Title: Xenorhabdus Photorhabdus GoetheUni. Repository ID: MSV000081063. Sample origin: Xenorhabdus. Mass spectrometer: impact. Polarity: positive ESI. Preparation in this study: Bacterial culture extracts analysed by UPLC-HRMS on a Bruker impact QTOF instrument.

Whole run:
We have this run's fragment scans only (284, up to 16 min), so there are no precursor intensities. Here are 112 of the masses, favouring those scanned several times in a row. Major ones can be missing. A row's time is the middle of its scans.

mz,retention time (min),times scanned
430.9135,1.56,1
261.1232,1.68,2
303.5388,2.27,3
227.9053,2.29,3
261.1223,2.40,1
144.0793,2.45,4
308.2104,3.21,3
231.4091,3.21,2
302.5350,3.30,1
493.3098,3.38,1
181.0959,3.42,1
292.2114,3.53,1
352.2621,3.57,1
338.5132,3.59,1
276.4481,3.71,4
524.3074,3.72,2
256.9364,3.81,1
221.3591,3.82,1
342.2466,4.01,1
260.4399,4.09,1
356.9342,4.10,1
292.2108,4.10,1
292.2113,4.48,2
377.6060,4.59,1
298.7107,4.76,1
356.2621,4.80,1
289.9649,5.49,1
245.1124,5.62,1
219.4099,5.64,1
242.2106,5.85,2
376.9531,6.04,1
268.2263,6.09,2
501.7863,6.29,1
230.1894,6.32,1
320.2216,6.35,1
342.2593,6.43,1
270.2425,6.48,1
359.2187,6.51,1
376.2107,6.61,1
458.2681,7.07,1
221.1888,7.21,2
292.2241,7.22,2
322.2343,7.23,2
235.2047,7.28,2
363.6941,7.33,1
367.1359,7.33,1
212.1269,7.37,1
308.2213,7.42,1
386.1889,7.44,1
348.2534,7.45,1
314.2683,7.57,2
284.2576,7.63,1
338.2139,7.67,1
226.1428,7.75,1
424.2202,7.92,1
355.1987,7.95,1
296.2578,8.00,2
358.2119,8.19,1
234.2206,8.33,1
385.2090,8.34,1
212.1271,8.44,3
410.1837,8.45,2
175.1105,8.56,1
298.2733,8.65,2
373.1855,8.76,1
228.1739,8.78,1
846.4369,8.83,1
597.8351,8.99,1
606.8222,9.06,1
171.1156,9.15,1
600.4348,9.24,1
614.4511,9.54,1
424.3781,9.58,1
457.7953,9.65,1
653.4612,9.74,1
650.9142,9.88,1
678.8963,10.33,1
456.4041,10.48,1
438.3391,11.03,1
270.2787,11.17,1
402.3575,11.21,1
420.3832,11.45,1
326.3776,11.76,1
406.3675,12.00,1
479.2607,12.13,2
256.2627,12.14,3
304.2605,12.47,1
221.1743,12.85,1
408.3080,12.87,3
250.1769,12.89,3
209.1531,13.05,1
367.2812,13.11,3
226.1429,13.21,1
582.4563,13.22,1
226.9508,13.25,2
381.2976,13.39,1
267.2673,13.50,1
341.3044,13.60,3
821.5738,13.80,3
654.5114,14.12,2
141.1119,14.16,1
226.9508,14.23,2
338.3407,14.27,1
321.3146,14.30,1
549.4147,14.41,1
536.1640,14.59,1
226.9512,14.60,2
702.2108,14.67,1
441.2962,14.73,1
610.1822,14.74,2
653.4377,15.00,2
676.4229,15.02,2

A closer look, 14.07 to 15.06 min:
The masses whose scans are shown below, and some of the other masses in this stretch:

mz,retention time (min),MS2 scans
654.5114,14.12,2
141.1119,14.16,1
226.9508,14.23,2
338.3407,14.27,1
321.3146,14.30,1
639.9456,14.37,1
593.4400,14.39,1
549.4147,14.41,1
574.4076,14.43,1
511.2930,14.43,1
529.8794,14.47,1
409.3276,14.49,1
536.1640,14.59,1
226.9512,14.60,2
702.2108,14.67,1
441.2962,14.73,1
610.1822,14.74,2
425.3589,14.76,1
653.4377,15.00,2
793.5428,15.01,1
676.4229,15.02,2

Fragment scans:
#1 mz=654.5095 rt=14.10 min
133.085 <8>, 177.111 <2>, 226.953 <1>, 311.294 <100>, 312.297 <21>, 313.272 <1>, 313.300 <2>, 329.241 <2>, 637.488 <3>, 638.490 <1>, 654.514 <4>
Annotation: [M+NH4]+ of C34H68O10; probably CCCCCCCCCCCCCCCCCC(=O)OCCOCCOCCOCCOCCOCCOCCOCCO or a near isomer. Likely class: Fatty Acyls.

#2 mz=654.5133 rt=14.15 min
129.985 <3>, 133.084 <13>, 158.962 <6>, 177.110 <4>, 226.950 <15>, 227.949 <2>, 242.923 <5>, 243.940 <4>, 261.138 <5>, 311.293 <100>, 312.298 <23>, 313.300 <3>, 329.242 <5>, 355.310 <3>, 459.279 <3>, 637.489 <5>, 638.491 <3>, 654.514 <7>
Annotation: Likely formula C34H68O10 ([M+NH4]+, ion C34H72NO10+).
Ranked candidates for C34H68O10 [M+NH4]+:
  CCCCCCCCCCCCCCCCCC(=O)OCCOCCOCCOCCOCCOCCOCCOCCO 0.44
  not listed 0.56

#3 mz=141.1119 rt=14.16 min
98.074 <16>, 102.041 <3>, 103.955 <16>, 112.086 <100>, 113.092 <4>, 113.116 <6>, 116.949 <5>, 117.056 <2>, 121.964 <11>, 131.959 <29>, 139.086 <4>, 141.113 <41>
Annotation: Likely formula C6H12N4 ([M+H]+, ion C6H13N4+).
Ranked candidates for C6H12N4 [M+H]+:
  Methenamine, C1N2CN3CN1CN(C2)C3 0.31
  1,3,5,7-tetrazatricyclo[5.1.1.13,5]decane, C1N2CN1CN1CN(C1)C2 0.12
  1,3,5-triazatricyclo[3.3.1.03,7]nonan-7-amine, NC12CN3CN(CN1C3)C2 0.04
  not listed 0.53

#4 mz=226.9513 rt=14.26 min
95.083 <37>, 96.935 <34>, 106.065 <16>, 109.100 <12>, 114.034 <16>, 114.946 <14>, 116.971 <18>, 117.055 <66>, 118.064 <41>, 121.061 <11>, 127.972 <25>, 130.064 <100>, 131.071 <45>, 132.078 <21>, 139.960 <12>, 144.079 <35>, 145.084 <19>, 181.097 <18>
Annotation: No confident match or formula.

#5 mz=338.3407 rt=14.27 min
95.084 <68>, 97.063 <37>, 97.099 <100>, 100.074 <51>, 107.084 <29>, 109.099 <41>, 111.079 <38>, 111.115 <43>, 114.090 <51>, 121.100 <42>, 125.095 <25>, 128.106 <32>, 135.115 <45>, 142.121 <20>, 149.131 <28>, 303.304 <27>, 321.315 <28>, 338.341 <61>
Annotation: C22H43NO, seen as [M+H]+: FA 22:1 amide. Double-bond position and branching are not determined.

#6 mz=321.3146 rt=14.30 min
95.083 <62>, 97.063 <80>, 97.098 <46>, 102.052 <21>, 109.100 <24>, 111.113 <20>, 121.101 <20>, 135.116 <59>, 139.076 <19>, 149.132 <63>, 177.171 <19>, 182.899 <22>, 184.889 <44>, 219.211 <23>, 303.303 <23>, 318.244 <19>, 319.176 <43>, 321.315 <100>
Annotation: Comes out with scan 5, and together they fit one molecule, C22H43NO, as [M+H]+ there and [M+H-NH3]+ here. The ion is then C22H41O+.

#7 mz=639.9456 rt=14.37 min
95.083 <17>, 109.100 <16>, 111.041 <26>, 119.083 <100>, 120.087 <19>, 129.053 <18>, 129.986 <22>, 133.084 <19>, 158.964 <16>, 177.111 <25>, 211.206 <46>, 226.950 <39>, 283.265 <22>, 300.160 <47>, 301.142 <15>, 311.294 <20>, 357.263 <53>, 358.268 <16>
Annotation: Unassigned.

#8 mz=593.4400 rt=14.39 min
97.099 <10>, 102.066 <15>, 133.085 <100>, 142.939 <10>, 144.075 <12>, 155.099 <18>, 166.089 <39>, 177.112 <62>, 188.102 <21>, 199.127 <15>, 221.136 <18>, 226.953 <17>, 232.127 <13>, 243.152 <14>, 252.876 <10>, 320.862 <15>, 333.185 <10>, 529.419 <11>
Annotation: Mass differences fit CH2O2 + H2O to 529.419. Fragments with one fitting formula: 97.099 C7H13+.

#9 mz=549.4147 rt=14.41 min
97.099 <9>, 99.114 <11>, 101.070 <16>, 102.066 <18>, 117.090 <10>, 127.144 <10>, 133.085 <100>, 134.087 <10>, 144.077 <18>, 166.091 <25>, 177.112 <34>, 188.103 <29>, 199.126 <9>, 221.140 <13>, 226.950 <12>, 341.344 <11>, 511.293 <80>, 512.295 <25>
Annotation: Fragments with one fitting formula: 101.070 C4H9N2O+, 97.099 C7H13+.

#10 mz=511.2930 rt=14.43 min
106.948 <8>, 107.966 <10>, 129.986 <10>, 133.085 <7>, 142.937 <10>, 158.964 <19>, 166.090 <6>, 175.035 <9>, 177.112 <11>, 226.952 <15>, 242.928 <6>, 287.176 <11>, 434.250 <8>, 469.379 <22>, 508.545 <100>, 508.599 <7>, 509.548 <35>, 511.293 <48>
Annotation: The ion is C29H45NaO4P+. Another ion of the same compound would help confirm this. Much of the strong signal is not assigned to this ion.

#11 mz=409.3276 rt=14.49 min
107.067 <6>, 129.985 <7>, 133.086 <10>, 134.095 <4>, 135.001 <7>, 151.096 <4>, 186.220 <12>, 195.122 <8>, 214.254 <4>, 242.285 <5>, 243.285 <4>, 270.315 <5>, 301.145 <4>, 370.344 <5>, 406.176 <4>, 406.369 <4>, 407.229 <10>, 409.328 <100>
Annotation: Best ion formula, uncertain: C23H46NaO4+. Another ion of the same compound would help confirm this.

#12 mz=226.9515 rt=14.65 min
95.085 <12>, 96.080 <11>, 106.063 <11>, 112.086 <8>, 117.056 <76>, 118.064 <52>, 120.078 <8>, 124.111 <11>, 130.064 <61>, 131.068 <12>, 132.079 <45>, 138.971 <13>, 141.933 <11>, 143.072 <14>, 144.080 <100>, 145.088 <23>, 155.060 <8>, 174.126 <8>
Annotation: No confident match or formula.

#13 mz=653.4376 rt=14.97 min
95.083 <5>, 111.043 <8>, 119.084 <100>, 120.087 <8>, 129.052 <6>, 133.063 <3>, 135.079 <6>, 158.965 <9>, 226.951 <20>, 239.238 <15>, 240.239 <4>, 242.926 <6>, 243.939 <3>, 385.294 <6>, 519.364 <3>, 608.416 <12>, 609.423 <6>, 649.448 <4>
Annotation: Best ion formula, uncertain: C40H61O7+. Another ion of the same compound would help confirm this.

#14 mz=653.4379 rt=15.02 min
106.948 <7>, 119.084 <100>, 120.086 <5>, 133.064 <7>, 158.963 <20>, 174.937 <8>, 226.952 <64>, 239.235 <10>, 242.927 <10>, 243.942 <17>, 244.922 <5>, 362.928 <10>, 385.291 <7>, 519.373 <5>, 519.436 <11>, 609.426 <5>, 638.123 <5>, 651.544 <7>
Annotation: Best ion formula, uncertain: C40H61O7+. Another ion of the same compound would help confirm this.

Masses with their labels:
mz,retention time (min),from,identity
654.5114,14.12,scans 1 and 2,"likely CCCCCCCCCCCCCCCCCC(=O)OCCOCCOCCOCCOCCOCCOCCOCCO or an isomer, C34H68O10 [M+NH4]+, usually a lab contaminant"
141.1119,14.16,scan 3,probably C6H12N4 [M+H]+
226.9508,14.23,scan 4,not assigned
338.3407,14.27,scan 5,"putatively FA 22:1 amide, C22H43NO [M+H]+, usually a lab contaminant"
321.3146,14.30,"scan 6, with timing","probably [M+H-NH3]+ of the molecule that gives 338.3407 (putatively FA 22:1 amide), usually a lab contaminant"
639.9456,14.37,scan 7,not assigned
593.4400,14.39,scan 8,not assigned
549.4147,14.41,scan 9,not assigned
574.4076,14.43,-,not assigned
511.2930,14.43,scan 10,probably C29H45NaO4P+ (the spectrum may be mixed)
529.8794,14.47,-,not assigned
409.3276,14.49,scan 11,tentatively C23H46NaO4+
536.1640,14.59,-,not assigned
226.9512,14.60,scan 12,not assigned
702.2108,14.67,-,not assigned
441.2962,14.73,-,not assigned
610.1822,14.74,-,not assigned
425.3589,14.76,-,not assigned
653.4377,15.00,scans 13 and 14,tentatively C40H61O7+
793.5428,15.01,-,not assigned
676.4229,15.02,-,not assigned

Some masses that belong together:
- At 14.27 min, 2 masses probably come from one molecule, putatively FA 22:1 amide (C22H43NO), usually a lab contaminant: 338.3407 [M+H]+ and 321.3146 [M+H-NH3]+.